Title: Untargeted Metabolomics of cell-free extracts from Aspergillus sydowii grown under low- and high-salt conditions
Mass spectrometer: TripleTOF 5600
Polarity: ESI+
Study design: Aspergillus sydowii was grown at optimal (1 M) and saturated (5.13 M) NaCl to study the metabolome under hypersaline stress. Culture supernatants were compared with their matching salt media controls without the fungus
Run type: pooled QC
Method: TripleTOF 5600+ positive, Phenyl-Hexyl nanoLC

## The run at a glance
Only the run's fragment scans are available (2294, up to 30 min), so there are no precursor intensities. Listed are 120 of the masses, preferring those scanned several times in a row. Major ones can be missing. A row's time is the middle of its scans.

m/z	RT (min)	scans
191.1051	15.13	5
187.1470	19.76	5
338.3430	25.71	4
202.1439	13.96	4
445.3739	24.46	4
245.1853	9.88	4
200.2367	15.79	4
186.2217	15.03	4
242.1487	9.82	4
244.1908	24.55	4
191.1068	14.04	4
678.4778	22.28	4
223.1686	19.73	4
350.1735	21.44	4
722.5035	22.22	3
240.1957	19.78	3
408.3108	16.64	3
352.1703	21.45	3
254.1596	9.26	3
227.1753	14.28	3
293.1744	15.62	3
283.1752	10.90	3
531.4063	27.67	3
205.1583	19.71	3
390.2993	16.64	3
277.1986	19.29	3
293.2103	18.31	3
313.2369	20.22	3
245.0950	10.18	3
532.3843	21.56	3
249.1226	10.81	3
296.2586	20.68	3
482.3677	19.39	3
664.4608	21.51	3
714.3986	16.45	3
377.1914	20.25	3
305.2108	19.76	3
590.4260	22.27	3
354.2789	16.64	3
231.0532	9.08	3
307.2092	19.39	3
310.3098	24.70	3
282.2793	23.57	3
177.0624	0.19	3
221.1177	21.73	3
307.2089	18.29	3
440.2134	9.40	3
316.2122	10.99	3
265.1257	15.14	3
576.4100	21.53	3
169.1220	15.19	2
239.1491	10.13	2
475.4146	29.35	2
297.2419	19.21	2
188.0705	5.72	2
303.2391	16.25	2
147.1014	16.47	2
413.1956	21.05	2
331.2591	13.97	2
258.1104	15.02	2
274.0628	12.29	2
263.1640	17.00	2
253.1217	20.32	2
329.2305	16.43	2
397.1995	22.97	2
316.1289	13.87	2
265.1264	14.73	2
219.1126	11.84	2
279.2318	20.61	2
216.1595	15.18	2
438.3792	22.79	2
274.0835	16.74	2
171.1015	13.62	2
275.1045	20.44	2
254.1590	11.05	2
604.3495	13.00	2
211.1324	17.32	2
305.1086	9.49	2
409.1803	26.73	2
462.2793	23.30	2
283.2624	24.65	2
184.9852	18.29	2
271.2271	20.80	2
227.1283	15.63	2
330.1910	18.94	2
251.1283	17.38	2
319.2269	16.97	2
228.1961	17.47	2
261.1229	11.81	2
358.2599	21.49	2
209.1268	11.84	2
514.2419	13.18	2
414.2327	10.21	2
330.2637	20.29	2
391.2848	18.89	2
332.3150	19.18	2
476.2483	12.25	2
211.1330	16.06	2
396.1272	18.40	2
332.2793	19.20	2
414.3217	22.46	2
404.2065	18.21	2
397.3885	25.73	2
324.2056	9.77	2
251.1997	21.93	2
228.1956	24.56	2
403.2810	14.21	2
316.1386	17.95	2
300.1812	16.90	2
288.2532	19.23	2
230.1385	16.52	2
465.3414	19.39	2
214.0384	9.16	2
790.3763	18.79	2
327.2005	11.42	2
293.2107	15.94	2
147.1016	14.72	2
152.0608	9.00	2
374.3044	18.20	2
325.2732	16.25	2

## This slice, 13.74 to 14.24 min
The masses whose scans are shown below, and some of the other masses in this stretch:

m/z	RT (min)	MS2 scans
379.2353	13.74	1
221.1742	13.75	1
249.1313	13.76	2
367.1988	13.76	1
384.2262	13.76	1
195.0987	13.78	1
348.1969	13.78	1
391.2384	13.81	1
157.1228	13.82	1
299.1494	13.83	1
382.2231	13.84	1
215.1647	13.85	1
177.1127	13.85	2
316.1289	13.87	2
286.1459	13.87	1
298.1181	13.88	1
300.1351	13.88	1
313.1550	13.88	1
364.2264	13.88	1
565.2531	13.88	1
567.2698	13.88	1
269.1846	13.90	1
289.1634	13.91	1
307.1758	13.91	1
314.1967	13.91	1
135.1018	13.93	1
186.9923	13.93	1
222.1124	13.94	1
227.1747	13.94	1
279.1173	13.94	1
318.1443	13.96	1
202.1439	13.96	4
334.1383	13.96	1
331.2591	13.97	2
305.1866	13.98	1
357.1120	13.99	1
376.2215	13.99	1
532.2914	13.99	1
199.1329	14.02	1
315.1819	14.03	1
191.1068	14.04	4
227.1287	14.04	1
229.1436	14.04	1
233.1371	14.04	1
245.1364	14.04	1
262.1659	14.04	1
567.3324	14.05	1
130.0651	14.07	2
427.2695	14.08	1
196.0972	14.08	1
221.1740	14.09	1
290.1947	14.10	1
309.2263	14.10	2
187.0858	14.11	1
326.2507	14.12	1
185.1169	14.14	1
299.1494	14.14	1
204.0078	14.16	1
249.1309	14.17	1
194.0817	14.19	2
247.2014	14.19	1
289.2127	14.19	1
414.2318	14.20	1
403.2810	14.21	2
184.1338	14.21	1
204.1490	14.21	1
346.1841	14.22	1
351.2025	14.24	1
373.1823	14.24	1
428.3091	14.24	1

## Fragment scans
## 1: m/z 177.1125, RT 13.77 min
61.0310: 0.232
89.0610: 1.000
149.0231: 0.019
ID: Ion formula C8H17O4+; adduct and structure open. (p = 1.00).
Annotated peaks:
  89.0610 C4H9O2+ (loss of C4H8O2)

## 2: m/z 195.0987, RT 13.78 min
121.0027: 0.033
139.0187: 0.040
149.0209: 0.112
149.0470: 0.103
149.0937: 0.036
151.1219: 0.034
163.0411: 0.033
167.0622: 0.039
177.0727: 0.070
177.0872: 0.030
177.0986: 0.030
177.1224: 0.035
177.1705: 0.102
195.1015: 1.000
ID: Precursor loses CH2O2 to 149.0937.

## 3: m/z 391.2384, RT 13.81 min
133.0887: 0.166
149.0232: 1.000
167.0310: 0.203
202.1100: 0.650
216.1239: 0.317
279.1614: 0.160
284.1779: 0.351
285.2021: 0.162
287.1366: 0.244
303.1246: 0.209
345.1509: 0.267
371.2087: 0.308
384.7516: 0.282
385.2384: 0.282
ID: No confident match or formula.

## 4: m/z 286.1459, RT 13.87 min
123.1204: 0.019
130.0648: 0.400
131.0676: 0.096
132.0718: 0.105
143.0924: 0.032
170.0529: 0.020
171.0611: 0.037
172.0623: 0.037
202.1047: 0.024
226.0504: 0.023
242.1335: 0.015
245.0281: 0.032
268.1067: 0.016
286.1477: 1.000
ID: Small ions: 143.0924 C5H11N4O+.

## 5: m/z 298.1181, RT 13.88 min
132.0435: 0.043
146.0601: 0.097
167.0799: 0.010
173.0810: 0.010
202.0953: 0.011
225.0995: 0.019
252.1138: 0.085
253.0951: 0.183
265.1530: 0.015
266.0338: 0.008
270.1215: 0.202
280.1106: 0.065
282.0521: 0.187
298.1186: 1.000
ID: Ion formula C16H16N3O3+; adduct and structure open. This scan alone may not settle the call.

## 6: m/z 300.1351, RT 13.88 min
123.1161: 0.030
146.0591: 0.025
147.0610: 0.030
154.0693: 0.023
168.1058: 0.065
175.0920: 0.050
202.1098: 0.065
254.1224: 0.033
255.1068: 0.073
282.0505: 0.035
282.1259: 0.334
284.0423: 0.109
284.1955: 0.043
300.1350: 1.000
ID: Best ion formula, uncertain: C16H18N3O3+. The call may need more than this one scan. (p = 0.58).
Annotated peaks:
  300.1350 precursor
  282.1259 C16H16N3O2+ (loss of H2O)
  202.1098 C12H14N2O+•
  146.0591 C9H8NO+
Ranked candidates for C16H17N3O3 [M+H]+:
  O=C1C2CC3(O)c4ccccc4NC3N2C(=O)C2CCCN12, p=0.21
  other, p=0.79

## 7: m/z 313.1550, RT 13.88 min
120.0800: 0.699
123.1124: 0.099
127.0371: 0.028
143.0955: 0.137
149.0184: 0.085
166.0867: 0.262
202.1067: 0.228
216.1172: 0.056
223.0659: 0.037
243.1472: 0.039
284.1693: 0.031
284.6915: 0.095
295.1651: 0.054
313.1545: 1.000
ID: Likely Phe-Phe, NC(Cc1ccccc1)C(=O)NC(Cc1ccccc1)C(=O)O or a close isomer (C18H20N2O3, [M+H]+). (p = 0.71). Likely class: Carboxylic acids and derivatives.
Annotated peaks:
  313.1545 precursor
  166.0867 C9H12NO2+
  120.0800 C8H10N+
Ranked candidates for C18H20N2O3 [M+H]+:
  Phe-Phe, NC(Cc1ccccc1)C(=O)NC(Cc1ccccc1)C(=O)O, p=0.24
  other, p=0.76

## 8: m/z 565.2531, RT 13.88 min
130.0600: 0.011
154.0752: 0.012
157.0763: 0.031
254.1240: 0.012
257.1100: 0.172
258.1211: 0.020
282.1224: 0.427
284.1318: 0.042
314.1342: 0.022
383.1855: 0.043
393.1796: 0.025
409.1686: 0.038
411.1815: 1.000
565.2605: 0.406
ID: Best ion formula, uncertain: C32H33N6O4+. (p = 0.58).
Annotated peaks:
  565.2605 precursor
  411.1815 C25H23N4O2+
Ranked candidates for C32H32N6O4 [M+H]+:
  O=C1NC(Cc2cn(C34CC5C(=O)N6CCCC6C(=O)N5C3Nc3ccccc34)c3ccccc23)C(=O)N2CCCC12 (in silico), p=0.11
  Iso-naseseazine B, O=C1NC(Cc2c[nH]c3cc(C45CC6C(=O)N7CCCC7C(=O)N6C4Nc4ccccc45)ccc23)C(=O)N2CCCC12, p=0.08
  other, p=0.81

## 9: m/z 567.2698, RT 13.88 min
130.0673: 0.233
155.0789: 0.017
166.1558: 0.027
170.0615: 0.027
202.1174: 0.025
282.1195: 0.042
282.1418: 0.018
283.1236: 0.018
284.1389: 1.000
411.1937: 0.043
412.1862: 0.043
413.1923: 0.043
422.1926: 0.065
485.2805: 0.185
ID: Ion formula C32H35N6O4+; adduct and structure open. (p = 1.00). Likely class: Carboxylic acids and derivatives.
Annotated peaks:
  485.2805 C29H35N5O2+•
  284.1389 C16H18N3O2+
  282.1195 C11H16N5O4+

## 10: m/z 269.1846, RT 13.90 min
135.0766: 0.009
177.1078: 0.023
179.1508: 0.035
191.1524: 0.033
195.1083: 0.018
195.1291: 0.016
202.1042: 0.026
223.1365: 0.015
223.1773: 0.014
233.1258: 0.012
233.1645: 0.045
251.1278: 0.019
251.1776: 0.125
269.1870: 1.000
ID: Precursor loses 2 H2O to 233.1645. Formula candidates: C14H25N2O3+, score 0.83. Top candidate: [M+H]+ of C14H24N2O3. Under C14H25N2O3+: fragments: 251.1776 C14H23N2O2+, 233.1645 C14H21N2O+, 135.0766 C4H11N2O3+.

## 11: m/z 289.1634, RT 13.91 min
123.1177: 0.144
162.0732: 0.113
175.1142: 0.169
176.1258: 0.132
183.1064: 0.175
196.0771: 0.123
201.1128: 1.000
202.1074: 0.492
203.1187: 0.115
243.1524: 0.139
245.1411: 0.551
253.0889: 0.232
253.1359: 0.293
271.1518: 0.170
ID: Small ions: 123.1177 C9H15+.

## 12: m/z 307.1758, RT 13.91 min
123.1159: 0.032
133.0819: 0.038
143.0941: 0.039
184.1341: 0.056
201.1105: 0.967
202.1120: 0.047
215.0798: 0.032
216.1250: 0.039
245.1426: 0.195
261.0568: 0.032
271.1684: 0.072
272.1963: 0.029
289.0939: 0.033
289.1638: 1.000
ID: Ion formula C14H27O7+; adduct and structure open. This scan alone may not settle the call.

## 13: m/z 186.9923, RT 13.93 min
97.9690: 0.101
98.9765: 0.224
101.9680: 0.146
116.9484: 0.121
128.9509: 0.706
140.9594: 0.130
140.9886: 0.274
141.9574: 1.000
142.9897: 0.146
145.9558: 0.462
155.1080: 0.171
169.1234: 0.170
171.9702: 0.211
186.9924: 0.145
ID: Reads as inorganic or metal-containing ion. (p = 0.80)

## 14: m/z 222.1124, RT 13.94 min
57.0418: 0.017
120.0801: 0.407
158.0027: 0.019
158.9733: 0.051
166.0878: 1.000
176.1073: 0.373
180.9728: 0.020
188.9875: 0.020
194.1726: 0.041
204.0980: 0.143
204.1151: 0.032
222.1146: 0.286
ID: Best ion formula, uncertain: C12H16NO3+. The call may need more than this one scan.

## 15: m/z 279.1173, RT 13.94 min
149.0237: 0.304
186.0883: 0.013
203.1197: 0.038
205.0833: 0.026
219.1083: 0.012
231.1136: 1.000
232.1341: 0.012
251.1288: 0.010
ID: Likely formula C14H18N2O2S ([M+H]+, ion C14H19N2O2S+). (p = 0.96).
Annotated peaks:
  231.1136 C13H15N2O2+ (loss of CH4S)
Ranked candidates for C14H18N2O2S [M+H]+:
  3-benzyl-6-(2-methylsulfanylethyl)piperazine-2,5-dione, CSCCC1NC(=O)C(Cc2ccccc2)NC1=O (in silico), p=0.20
  other, p=0.80

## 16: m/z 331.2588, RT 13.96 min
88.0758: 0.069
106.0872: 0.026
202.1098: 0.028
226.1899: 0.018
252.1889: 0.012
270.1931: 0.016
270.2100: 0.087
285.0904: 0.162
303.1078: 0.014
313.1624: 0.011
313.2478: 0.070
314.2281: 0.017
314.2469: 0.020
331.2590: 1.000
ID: Precursor loses H2O to 313.2478. Small ions: 106.0872 C4H12NO2+, 88.0758 C4H10NO+.

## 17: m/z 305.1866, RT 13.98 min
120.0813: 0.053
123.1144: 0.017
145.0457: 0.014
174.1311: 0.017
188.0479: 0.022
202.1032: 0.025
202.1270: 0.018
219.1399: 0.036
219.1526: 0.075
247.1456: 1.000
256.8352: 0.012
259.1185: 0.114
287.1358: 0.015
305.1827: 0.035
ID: Small ions: 120.0813 C8H10N+. Formula candidates: C15H30O4P+, score 0.38; C17H25N2O3+, score 0.25.

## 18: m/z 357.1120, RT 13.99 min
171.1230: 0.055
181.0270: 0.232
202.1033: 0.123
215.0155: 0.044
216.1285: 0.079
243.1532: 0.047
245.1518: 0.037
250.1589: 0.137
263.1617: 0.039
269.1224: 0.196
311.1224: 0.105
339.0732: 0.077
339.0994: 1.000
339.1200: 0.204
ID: Formula candidates: C15H21N2O6S+, score 0.37.

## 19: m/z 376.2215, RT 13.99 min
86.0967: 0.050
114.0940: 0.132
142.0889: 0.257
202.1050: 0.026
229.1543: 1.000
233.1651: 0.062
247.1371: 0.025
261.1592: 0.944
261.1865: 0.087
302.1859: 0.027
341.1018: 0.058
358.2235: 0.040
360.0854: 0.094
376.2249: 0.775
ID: Likely formula C20H29N3O4 ([M+H]+, ion C20H30N3O4+). (p = 0.82).
Annotated peaks:
  376.2249 precursor
  261.1865 C17H25O2+
  261.1592 C15H21N2O2+
  233.1651 C14H21N2O+
  229.1543 C11H21N2O3+
  86.0967 C5H12N+
Ranked candidates for C20H29N3O4 [M+H]+:
  CC(C)C(C(=O)N1CCCC1C(=O)O)N(C)C(=O)C(N)Cc1ccccc1 (in silico), p=0.20
  other, p=0.80

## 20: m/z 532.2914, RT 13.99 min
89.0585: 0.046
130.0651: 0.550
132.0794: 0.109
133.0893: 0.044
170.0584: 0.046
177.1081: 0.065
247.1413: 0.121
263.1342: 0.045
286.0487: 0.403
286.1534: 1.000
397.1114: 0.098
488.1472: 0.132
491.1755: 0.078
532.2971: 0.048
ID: Best ion formula, uncertain: C30H38N5O4+. (p = 0.64).
Annotated peaks:
  532.2971 precursor
  247.1413 C9H19N4O4+
  130.0651 C9H8N+

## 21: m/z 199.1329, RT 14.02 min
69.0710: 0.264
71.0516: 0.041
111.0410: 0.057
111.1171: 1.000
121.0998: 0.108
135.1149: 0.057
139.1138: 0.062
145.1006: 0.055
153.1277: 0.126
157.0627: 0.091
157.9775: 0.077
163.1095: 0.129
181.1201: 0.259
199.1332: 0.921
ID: Best ion formula, uncertain: C11H19O3+. Another ion of the same compound would help confirm this. (p = 0.54).
Annotated peaks:
  199.1332 precursor
  153.1277 C10H17O+ (loss of CH2O2)
  145.1006 C11H13+ (loss of 3 H2O)
  111.1171 C8H15+ (loss of C3H4O3)
  69.0710 C5H9+

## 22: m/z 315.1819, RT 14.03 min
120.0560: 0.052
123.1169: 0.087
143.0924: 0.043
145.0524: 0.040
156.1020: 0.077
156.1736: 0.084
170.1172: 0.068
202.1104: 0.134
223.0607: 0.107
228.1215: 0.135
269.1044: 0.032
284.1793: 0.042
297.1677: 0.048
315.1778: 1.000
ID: Small ions: 143.0924 C5H11N4O+, 123.1169 C9H15+.

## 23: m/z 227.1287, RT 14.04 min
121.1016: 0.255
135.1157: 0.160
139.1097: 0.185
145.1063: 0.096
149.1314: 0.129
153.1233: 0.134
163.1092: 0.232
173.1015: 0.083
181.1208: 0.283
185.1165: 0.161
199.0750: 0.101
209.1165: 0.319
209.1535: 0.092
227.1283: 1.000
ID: Best ion formula, uncertain: C12H19O4+.

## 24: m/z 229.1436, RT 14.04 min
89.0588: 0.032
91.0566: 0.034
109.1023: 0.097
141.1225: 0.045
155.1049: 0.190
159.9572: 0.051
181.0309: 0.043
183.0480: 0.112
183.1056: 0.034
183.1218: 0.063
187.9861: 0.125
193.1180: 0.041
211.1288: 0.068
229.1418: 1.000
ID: Best ion formula, uncertain: C12H21O4+. The call may need more than this one scan.

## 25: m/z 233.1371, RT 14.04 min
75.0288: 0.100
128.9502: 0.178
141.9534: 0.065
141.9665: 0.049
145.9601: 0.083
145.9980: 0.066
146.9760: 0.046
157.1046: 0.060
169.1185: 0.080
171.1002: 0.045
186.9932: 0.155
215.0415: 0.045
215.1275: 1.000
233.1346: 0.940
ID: Precursor loses H2O to 215.1275. Formula candidates: C11H21O5+, score 0.31.

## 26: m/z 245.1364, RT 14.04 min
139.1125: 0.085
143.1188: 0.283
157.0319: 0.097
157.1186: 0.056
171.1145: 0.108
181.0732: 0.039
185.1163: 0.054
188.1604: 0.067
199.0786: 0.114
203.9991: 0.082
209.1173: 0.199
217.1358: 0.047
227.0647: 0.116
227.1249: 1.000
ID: Small ions: 143.1188 C7H15N2O+.

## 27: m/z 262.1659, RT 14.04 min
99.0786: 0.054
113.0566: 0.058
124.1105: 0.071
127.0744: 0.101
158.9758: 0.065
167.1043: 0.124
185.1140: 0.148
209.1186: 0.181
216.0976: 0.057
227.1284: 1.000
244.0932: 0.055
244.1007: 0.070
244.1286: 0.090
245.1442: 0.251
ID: Best ion formula, uncertain: C12H24NO5+. (p = 0.60).
Annotated peaks:
  227.1284 C12H19O4+ (loss of H2O + NH3)
  209.1186 C12H17O3+ (loss of 2 H2O + NH3)
  127.0744 C7H11O2+

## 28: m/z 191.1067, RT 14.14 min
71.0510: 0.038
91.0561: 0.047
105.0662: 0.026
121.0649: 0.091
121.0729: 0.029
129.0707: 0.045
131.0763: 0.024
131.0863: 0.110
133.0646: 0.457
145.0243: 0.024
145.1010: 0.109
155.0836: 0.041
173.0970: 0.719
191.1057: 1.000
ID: Likely formula C12H14O2 ([M+H]+, ion C12H15O2+). (p = 0.94).
Annotated peaks:
  191.1057 precursor
  173.0970 C12H13O+ (loss of H2O)
  145.1010 C11H13+ (loss of CH2O2)
  133.0646 C9H9O+ (loss of C3H6O)
  131.0863 C10H11+ (loss of C2H4O2)
  129.0707 C10H9+ (loss of C2H6O2)
  121.0649 C8H9O+ (loss of C4H6O)
Ranked candidates for C12H14O2 [M+H]+:
  1-phenylhexane-1,5-dione, CC(=O)CCCC(=O)c1ccccc1, p=0.13
  other, p=0.87

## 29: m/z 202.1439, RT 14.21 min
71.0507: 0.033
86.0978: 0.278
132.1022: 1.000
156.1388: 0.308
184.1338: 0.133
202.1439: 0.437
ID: Ion formula C10H20NO3+; adduct and structure open. (p = 0.92). Likely class: Carboxylic acids and derivatives.
Annotated peaks:
  202.1439 precursor
  184.1338 C10H18NO2+ (loss of H2O)
  156.1388 C9H18NO+ (loss of CH2O2)
  132.1022 C6H14NO2+ (loss of C4H6O)

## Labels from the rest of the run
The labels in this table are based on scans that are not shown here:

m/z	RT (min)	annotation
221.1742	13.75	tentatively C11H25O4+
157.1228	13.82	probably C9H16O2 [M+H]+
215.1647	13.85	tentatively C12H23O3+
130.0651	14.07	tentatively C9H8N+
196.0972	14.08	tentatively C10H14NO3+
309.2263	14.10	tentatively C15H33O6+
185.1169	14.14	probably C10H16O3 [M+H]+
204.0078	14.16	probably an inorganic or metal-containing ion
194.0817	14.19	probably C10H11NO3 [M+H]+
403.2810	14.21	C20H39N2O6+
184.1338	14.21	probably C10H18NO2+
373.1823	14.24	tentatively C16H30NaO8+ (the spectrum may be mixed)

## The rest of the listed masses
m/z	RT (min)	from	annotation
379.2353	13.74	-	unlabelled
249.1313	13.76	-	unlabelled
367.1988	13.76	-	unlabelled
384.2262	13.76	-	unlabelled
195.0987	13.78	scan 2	unlabelled
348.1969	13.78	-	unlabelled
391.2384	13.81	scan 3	unlabelled
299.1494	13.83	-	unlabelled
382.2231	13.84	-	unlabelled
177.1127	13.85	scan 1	C8H17O4+
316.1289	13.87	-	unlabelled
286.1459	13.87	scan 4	unlabelled
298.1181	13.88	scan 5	probably C16H16N3O3+
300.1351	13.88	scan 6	tentatively C16H18N3O3+
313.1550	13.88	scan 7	likely Phe-Phe or an isomer, C18H20N2O3 [M+H]+
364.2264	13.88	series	likely an ethoxylated polymer, one of a series with steps of C2H4O
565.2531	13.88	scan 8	tentatively C32H33N6O4+
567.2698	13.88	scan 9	C32H35N6O4+
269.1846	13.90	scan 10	unlabelled
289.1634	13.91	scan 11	unlabelled
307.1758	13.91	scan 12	probably C14H27O7+
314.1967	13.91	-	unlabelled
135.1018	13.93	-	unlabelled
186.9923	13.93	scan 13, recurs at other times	probably an inorganic or metal-containing ion (perhaps background, or a peak's tail)
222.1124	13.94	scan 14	tentatively C12H16NO3+
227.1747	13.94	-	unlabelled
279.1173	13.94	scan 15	probably C14H18N2O2S [M+H]+
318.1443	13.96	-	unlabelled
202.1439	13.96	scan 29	C10H20NO3+
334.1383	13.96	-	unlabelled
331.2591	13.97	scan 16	unlabelled
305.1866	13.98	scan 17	unlabelled
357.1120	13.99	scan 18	unlabelled
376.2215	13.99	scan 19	probably C20H29N3O4 [M+H]+
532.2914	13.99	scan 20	tentatively C30H38N5O4+
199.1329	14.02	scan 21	tentatively C11H19O3+
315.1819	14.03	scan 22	unlabelled
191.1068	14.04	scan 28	probably C12H14O2 [M+H]+
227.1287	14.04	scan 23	tentatively C12H19O4+
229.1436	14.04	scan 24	tentatively C12H21O4+
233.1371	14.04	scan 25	unlabelled
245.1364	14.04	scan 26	unlabelled
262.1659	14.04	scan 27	tentatively C12H24NO5+
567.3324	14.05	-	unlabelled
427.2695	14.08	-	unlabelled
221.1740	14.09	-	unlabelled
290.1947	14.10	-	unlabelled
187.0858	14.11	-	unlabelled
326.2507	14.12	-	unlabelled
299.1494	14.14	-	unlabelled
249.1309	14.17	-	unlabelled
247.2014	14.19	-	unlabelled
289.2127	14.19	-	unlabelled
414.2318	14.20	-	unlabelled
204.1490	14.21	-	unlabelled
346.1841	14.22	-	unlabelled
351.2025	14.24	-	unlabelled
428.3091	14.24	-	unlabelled